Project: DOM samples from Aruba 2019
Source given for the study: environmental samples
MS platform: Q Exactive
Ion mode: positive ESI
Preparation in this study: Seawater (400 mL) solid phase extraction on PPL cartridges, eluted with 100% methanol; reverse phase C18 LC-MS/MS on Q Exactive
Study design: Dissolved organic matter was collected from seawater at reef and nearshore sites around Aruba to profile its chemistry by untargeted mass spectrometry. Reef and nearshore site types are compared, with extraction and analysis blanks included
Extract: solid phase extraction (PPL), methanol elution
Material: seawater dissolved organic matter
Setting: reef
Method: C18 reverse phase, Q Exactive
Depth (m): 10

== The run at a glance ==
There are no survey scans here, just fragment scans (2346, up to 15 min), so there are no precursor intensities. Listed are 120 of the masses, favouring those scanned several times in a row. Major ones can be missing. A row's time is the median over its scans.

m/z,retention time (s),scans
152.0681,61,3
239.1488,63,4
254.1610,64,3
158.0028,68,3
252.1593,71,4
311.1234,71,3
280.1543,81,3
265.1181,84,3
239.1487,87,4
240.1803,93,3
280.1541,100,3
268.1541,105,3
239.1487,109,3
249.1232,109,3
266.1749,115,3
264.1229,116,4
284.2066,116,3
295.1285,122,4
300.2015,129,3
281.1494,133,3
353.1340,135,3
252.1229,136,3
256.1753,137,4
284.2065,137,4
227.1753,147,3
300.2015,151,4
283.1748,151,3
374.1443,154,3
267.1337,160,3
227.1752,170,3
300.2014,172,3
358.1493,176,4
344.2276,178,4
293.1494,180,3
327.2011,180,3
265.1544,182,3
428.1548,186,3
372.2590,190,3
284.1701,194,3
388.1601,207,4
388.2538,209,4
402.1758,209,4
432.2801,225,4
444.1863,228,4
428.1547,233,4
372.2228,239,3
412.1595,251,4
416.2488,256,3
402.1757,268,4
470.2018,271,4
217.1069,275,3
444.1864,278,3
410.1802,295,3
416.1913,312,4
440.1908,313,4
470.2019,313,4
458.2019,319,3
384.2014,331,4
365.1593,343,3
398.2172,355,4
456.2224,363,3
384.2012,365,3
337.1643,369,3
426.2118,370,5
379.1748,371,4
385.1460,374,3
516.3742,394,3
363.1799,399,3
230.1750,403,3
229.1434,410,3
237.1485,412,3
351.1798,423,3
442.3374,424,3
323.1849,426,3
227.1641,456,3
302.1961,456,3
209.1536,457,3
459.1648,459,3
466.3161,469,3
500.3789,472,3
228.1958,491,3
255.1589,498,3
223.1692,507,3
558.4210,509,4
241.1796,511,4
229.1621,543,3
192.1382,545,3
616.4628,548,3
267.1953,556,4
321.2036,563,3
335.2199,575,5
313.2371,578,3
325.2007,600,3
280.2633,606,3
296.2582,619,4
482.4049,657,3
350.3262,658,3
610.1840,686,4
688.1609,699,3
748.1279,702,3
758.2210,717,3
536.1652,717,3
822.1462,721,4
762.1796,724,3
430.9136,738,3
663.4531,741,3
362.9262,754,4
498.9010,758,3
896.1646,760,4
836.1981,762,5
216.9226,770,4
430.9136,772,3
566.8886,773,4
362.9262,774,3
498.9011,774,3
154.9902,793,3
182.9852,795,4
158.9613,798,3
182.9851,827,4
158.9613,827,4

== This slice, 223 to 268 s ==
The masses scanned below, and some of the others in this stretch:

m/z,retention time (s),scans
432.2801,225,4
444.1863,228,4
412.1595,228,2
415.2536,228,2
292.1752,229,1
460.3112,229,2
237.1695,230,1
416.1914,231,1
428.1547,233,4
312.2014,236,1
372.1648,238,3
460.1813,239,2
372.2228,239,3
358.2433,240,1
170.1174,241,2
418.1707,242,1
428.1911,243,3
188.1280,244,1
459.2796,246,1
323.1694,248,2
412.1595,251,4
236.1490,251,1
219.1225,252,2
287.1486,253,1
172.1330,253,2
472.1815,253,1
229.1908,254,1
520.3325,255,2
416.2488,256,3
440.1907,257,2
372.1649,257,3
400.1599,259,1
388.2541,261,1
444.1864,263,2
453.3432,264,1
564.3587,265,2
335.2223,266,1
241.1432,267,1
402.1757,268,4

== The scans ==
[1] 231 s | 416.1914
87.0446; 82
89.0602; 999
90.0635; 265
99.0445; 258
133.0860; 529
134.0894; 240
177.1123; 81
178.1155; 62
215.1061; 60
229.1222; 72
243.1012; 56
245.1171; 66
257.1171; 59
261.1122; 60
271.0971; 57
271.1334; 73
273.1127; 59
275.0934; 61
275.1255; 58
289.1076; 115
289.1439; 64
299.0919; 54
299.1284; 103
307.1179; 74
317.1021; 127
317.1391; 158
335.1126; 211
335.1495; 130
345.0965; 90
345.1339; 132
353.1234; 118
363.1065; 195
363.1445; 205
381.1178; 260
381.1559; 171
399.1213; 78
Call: Likely formula C19H26O9 ([M+NH4]+, ion C19H30NO9+). A better scan would help confirm this. Confidence 0.90.
Fragment ions: 381.1559: C19H25O8+; 363.1445: C19H23O7+; 353.1234: C17H21O8+; 345.1339: C19H21O6+; 335.1495: C18H23O6+; 335.1126: C17H19O7+; 317.1391: C18H21O5+; 317.1021: C17H17O6+; 307.1179: C16H19O6+; 299.1284: C18H19O4+; 299.0919: C17H15O5+; 289.1439: C17H21O4+; 289.1076: C16H17O5+; 273.1127: C16H17O4+; 271.1334: C17H19O3+; 271.0971: C16H15O4+; 257.1171: C16H17O3+; 215.1061: C14H15O2+; 177.1123: C8H17O4+; 133.0860: C6H13O3+; 99.0445: C5H7O2+; 89.0602: C4H9O2+; 87.0446: C4H7O2+

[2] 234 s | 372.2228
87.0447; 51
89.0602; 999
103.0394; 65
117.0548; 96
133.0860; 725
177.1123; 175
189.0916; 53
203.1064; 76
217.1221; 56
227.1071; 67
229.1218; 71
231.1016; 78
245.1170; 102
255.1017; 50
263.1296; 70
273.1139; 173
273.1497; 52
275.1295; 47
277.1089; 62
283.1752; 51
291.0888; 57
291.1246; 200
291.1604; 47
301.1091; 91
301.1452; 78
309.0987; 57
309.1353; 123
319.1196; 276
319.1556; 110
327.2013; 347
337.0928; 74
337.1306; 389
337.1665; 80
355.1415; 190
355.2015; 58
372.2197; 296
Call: Likely formula C15H30O9 ([M+NH4]+, ion C15H34NO9+). Confidence 0.87.
Fragment ions: 372.2197: C15H34NO9+ (precursor); 327.2013: C14H31O8+; 283.1752: C12H27O7+; 203.1064: C13H15O2+; 189.0916: C12H13O2+; 177.1123: C8H17O4+; 133.0860: C6H13O3+; 117.0548: C5H9O3+; 103.0394: C4H7O3+; 89.0602: C4H9O2+; 87.0447: C4H7O2+

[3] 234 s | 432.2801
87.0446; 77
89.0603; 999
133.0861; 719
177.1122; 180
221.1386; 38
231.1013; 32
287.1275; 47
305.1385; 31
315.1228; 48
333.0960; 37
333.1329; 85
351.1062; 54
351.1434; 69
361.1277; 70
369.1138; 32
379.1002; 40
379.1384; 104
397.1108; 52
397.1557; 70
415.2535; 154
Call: [M+NH4]+ of C18H38O10, probably Nonaethylene glycol, OCCOCCOCCOCCOCCOCCOCCOCCOCCO. Confidence 0.84. Likely class: Organooxygen compounds.
Structure candidates for C18H38O10 [M+NH4]+, most likely first: Nonaethylene glycol, OCCOCCOCCOCCOCCOCCOCCOCCOCCO, p=84%; none of these, p=16%
Fragment ions: 415.2535: C18H39O10+; 177.1122: C8H17O4+; 133.0861: C6H13O3+; 89.0603: C4H9O2+; 87.0446: C4H7O2+

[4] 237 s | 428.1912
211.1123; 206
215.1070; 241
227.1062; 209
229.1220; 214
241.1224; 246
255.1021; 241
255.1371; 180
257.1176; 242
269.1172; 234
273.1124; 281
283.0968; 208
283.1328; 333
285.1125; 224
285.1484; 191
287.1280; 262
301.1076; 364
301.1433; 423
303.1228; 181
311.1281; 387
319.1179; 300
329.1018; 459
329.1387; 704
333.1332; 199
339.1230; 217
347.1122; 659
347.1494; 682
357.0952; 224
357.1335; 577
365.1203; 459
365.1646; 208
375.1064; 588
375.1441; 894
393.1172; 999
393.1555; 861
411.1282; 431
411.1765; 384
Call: Likely formula C20H26O9 ([M+NH4]+, ion C20H30NO9+). Confidence 0.95.
Fragment ions: 393.1555: C20H25O8+; 375.1441: C20H23O7+; 357.1335: C20H21O6+; 347.1494: C19H23O6+; 347.1122: C18H19O7+; 339.1230: C20H19O5+; 333.1332: C18H21O6+; 329.1387: C19H21O5+; 329.1018: C18H17O6+; 319.1179: C17H19O6+; 311.1281: C19H19O4+; 303.1228: C17H19O5+; 301.1433: C18H21O4+; 301.1076: C17H17O5+; 287.1280: C17H19O4+; 285.1484: C18H21O3+; 285.1125: C17H17O4+; 283.1328: C18H19O3+; 283.0968: C17H15O4+; 269.1172: C17H17O3+; 229.1220: C15H17O2+; 227.1062: C15H15O2+; 215.1070: C14H15O2+; 211.1123: C15H15O+

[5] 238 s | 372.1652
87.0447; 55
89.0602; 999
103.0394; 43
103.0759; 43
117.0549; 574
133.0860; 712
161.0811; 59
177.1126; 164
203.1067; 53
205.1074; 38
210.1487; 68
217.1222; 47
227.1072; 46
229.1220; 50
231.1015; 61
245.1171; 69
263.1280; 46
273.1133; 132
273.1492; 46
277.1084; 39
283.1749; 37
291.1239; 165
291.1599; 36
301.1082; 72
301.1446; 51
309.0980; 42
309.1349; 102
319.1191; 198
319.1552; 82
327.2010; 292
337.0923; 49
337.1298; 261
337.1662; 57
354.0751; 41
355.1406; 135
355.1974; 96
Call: Likely formula C17H22O8 ([M+NH4]+, ion C17H26NO8+). Confidence 0.88.
Fragment ions: 337.1298: C17H21O7+; 319.1191: C17H19O6+; 309.0980: C15H17O7+; 301.1082: C17H17O5+; 291.1239: C16H19O5+; 273.1133: C16H17O4+; 263.1280: C15H19O4+; 245.1171: C15H17O3+; 231.1015: C14H15O3+; 229.1220: C15H17O2+; 227.1072: C15H15O2+; 217.1222: C14H17O2+; 210.1487: C12H20NO2+; 203.1067: C13H15O2+; 177.1126: C8H17O4+; 161.0811: C7H13O4+; 133.0860: C6H13O3+; 117.0549: C5H9O3+; 103.0759: C5H11O2+; 103.0394: C4H7O3+; 89.0602: C4H9O2+; 87.0447: C4H7O2+

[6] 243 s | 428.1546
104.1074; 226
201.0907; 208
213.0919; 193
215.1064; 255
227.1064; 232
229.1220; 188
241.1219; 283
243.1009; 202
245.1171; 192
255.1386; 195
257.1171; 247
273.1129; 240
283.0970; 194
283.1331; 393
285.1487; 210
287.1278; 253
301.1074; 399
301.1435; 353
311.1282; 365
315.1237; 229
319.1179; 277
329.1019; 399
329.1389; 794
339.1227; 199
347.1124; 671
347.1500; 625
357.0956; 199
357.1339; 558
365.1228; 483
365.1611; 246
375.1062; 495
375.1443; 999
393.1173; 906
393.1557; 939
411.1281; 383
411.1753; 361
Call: The ion is C19H26NO10+. Confidence 0.99.
Fragment ions: 411.1281: C19H23O10+; 365.1228: C18H21O8+; 347.1124: C18H19O7+; 329.1019: C18H17O6+; 319.1179: C17H19O6+; 315.1237: C18H19O5+; 301.1435: C18H21O4+; 301.1074: C17H17O5+; 287.1278: C17H19O4+; 285.1487: C18H21O3+; 283.1331: C18H19O3+; 283.0970: C17H15O4+; 273.1129: C16H17O4+; 257.1171: C16H17O3+; 255.1386: C17H19O2+; 245.1171: C15H17O3+; 241.1219: C16H17O2+; 229.1220: C15H17O2+; 227.1064: C15H15O2+; 215.1064: C14H15O2+; 213.0919: C14H13O2+; 201.0907: C13H13O2+

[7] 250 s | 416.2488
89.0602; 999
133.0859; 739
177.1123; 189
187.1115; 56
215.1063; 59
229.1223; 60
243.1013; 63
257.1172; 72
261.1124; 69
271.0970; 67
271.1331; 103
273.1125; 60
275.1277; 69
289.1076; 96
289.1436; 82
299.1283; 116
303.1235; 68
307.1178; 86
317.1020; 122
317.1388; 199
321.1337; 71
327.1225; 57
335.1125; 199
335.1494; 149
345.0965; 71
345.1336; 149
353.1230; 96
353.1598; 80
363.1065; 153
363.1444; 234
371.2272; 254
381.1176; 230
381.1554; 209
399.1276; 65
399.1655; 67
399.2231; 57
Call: Likely formula C17H34O10 ([M+NH4]+, ion C17H38NO10+). Confidence 0.89.
Structure candidates for C17H34O10 [M+NH4]+, most likely first: O=COCCOCCOCCOCCOCCOCCOCCOCCO (in silico), p=13%; O=C(O)CCOCCOCCOCCOCCOCCOCCOCCO, p=8%; none of these, p=79%
Fragment ions: 399.2231: C17H35O10+; 371.2272: C16H35O9+; 215.1063: C14H15O2+; 187.1115: C13H15O+; 177.1123: C8H17O4+; 133.0859: C6H13O3+; 89.0602: C4H9O2+

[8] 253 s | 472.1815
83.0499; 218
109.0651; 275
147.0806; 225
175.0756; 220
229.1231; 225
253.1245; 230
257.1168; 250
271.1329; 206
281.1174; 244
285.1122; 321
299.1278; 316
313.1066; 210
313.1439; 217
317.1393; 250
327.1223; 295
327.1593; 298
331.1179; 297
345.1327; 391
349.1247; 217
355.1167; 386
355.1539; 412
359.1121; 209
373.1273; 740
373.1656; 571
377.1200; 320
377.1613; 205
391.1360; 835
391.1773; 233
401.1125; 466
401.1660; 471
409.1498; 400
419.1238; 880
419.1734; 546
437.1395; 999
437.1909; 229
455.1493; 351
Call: Likely formula C21H26O11 ([M+NH4]+, ion C21H30NO11+).

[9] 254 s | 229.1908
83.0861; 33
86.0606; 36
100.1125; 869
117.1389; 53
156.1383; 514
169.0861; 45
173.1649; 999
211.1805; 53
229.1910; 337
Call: [M+H]+ of C12H24N2O2, probably N-[6-(propanoylamino)hexyl]propanamide, CCC(=O)NCCCCCCNC(=O)CC. Confidence 0.74. Likely class: Carboxylic acids and derivatives.
Structure candidates for C12H24N2O2 [M+H]+, most likely first: N-[6-(propanoylamino)hexyl]propanamide, CCC(=O)NCCCCCCNC(=O)CC, p=74%; none of these, p=26%
Fragment ions: 229.1910: C12H25N2O2+ (precursor); 211.1805: C12H23N2O+; 173.1649: C9H21N2O+; 156.1383: C9H18NO+; 117.1389: C6H17N2+; 100.1125: C6H14N+

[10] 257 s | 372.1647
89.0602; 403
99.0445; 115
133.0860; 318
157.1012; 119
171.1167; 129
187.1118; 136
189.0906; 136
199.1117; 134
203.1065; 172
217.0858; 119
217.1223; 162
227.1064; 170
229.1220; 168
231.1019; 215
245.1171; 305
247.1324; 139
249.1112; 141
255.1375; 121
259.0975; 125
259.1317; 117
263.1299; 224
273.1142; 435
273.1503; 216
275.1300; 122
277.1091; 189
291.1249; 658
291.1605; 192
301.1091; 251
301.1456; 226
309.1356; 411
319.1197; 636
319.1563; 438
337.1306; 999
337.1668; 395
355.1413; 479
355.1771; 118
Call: The ion is C17H26NO8+. A better scan would help confirm this.

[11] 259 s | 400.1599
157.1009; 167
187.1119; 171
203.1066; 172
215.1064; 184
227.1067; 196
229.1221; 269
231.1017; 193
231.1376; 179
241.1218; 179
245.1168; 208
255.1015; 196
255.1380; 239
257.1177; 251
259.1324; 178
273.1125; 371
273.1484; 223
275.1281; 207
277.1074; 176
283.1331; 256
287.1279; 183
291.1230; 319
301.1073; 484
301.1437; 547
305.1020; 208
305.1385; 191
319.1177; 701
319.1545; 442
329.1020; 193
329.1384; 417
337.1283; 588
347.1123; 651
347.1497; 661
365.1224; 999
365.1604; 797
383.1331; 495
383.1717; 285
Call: Likely formula C18H22O9 ([M+NH4]+, ion C18H26NO9+). Confidence 0.98.
Fragment ions: 383.1331: C18H23O9+; 347.1123: C18H19O7+; 337.1283: C17H21O7+; 329.1020: C18H17O6+; 319.1177: C17H19O6+; 305.1385: C17H21O5+; 305.1020: C16H17O6+; 301.1073: C17H17O5+; 291.1230: C16H19O5+; 287.1279: C17H19O4+; 277.1074: C15H17O5+; 275.1281: C16H19O4+; 273.1484: C17H21O3+; 273.1125: C16H17O4+; 259.1324: C16H19O3+; 257.1177: C16H17O3+; 255.1380: C17H19O2+; 255.1015: C16H15O3+; 245.1168: C15H17O3+; 241.1218: C16H17O2+; 231.1376: C15H19O2+; 231.1017: C14H15O3+; 229.1221: C15H17O2+; 227.1067: C15H15O2+; 215.1064: C14H15O2+; 203.1066: C13H15O2+; 187.1119: C13H15O+; 157.1009: C12H13+

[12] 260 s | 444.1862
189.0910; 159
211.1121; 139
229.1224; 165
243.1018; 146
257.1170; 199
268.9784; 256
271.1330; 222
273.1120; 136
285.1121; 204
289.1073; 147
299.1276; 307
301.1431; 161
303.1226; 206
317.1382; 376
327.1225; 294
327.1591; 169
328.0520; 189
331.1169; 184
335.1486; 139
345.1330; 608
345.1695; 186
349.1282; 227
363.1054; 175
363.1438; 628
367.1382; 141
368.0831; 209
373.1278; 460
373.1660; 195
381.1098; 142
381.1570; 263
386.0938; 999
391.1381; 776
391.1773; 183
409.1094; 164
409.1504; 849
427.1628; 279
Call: Likely formula C20H26O10 ([M+NH4]+, ion C20H30NO10+). Confidence 0.95.
Fragment ions: 409.1504: C20H25O9+; 373.1278: C20H21O7+; 363.1438: C19H23O7+; 349.1282: C18H21O7+; 345.1330: C19H21O6+; 335.1486: C18H23O6+; 327.1225: C19H19O5+; 317.1382: C18H21O5+; 303.1226: C17H19O5+; 301.1431: C18H21O4+; 299.1276: C18H19O4+; 285.1121: C17H17O4+; 271.1330: C17H19O3+; 243.1018: C15H15O3+; 229.1224: C15H17O2+; 211.1121: C15H15O+; 189.0910: C12H13O2+

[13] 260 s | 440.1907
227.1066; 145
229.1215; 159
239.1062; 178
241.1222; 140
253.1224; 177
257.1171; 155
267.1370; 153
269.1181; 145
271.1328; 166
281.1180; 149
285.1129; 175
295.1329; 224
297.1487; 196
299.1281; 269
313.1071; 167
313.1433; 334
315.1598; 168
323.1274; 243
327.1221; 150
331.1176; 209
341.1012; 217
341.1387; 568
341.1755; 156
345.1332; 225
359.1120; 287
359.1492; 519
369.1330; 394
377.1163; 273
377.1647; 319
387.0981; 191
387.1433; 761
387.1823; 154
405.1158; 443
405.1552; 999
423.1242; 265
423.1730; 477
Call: Neutral losses: H2O + NH3 to 405.1552. Tentative formulas, best first: C21H30NO9+ 0.46.

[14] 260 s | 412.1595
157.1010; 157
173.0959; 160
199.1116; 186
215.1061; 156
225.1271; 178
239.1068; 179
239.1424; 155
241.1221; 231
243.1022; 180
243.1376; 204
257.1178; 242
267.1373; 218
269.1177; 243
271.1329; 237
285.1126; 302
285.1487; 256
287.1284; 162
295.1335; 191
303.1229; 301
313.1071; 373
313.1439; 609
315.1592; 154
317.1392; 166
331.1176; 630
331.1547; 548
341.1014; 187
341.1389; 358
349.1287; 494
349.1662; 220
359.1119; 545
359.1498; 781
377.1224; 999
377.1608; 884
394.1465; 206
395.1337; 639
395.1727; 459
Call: Likely formula C19H22O9 ([M+NH4]+, ion C19H26NO9+). Confidence 0.91.
Fragment ions: 395.1337: C19H23O9+; 349.1287: C18H21O7+; 331.1176: C18H19O6+; 317.1392: C18H21O5+; 313.1071: C18H17O5+; 303.1229: C17H19O5+; 287.1284: C17H19O4+; 285.1487: C18H21O3+; 285.1126: C17H17O4+; 271.1329: C17H19O3+; 269.1177: C17H17O3+; 257.1178: C16H17O3+; 243.1376: C16H19O2+; 243.1022: C15H15O3+; 241.1221: C16H17O2+; 239.1068: C16H15O2+; 225.1271: C16H17O+; 215.1061: C14H15O2+; 199.1116: C14H15O+; 173.0959: C12H13O+; 157.1010: C12H13+

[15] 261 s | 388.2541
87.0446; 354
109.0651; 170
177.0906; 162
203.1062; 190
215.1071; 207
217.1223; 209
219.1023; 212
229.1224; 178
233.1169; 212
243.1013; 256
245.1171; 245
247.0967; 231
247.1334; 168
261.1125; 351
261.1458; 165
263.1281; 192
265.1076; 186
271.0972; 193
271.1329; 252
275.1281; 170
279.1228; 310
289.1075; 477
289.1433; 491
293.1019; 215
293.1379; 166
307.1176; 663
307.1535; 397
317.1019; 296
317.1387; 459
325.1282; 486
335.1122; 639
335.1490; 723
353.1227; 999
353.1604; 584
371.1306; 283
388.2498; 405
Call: The ion is C16H38NO9+. Some main peaks are unassigned, so the spectrum may be mixed.

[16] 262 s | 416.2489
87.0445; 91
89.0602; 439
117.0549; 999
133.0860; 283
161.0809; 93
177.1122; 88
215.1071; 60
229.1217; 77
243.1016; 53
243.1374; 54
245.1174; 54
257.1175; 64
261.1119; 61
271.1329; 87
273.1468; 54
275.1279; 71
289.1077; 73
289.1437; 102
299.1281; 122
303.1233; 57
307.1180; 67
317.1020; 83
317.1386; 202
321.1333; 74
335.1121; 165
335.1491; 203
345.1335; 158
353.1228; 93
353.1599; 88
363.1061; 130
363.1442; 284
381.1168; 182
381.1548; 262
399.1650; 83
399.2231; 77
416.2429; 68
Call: Tentative composition C17H38NO10+. A better scan would help confirm this. Some main peaks are unassigned, so the spectrum may be mixed.

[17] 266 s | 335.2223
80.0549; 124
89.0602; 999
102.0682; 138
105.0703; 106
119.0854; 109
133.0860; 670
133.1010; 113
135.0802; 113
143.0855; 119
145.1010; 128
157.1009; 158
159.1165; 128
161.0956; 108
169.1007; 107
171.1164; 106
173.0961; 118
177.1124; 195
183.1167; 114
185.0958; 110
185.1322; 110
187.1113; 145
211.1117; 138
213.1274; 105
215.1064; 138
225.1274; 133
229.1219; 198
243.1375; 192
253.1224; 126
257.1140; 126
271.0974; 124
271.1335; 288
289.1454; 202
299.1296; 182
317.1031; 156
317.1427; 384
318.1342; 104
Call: Likely formula C20H30O4 ([M+H]+, ion C20H31O4+). Confidence 0.75.
Fragment ions: 187.1113: C13H15O+; 185.1322: C14H17+; 183.1167: C14H15+; 173.0961: C12H13O+; 171.1164: C13H15+; 169.1007: C13H13+; 161.0956: C11H13O+; 159.1165: C12H15+; 157.1009: C12H13+; 145.1010: C11H13+; 143.0855: C11H11+; 135.0802: C9H11O+; 133.1010: C10H13+; 119.0854: C9H11+; 105.0703: C8H9+

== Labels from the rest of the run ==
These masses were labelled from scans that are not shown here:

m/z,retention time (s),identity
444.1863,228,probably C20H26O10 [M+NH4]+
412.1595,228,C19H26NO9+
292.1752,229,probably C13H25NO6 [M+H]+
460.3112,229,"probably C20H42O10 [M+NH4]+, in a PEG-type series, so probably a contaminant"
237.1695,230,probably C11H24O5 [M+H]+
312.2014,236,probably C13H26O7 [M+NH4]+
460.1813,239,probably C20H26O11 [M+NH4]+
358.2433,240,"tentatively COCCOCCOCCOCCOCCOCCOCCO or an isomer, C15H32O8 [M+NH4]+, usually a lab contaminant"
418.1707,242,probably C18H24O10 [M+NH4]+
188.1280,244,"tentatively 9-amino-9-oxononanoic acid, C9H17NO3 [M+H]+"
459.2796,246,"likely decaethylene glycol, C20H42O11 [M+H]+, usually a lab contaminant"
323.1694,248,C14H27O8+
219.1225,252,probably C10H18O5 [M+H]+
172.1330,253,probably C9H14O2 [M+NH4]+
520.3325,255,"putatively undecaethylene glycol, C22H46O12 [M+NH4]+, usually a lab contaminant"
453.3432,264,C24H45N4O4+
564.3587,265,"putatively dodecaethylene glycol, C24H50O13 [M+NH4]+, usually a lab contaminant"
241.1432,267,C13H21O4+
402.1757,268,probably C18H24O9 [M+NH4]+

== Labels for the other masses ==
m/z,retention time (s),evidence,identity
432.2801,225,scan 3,"likely Nonaethylene glycol, C18H38O10 [M+NH4]+, usually a lab contaminant"
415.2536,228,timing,"probably [M+H]+ of the molecule that gives 432.2801 (likely Nonaethylene glycol), usually a lab contaminant"
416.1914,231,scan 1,probably C19H26O9 [M+NH4]+
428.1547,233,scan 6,C19H26NO10+
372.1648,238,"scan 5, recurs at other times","probably C17H22O8 [M+NH4]+ (perhaps background, or a peak's tail)"
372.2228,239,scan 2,"probably C15H30O9 [M+NH4]+, in a PEG-type series, so probably a contaminant"
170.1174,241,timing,probably [M+H-H2O]+ of the molecule that gives 188.1280 (tentatively 9-amino-9-oxononanoic acid)
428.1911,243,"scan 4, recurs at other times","probably C20H26O9 [M+NH4]+ (perhaps background, or a peak's tail)"
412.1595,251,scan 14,probably C19H22O9 [M+NH4]+
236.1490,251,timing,probably [M+NH4]+ of the molecule that gives 219.1225 (C10H18O5)
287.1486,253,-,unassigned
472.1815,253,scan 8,probably C21H26O11 [M+NH4]+
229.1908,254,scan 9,"likely N-[6-(propanoylamino)hexyl]propanamide, C12H24N2O2 [M+H]+"
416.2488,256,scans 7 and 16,"probably C17H34O10 [M+NH4]+, in a PEG-type series, so probably a contaminant"
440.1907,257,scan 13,unassigned
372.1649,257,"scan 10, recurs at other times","probably C17H26NO8+ (perhaps background, or a peak's tail)"
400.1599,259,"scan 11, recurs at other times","probably C18H22O9 [M+NH4]+ (perhaps background, or a peak's tail)"
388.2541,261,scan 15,probably C16H38NO9+ (the spectrum may be mixed)
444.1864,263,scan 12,probably C20H26O10 [M+NH4]+
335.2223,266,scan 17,probably C20H30O4 [M+H]+

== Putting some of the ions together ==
- At 225 s, 2 masses probably come from one molecule, likely Nonaethylene glycol (C18H38O10), usually a lab contaminant: 432.2801 [M+NH4]+ and 415.2536 [M+H]+.
- At 244 s, 2 masses probably come from one molecule, tentatively 9-amino-9-oxononanoic acid (C9H17NO3): 188.1280 [M+H]+ and 170.1174 [M+H-H2O]+.
- At 252 s, 2 masses probably come from one molecule, C10H18O5: 219.1225 [M+H]+ and 236.1490 [M+NH4]+.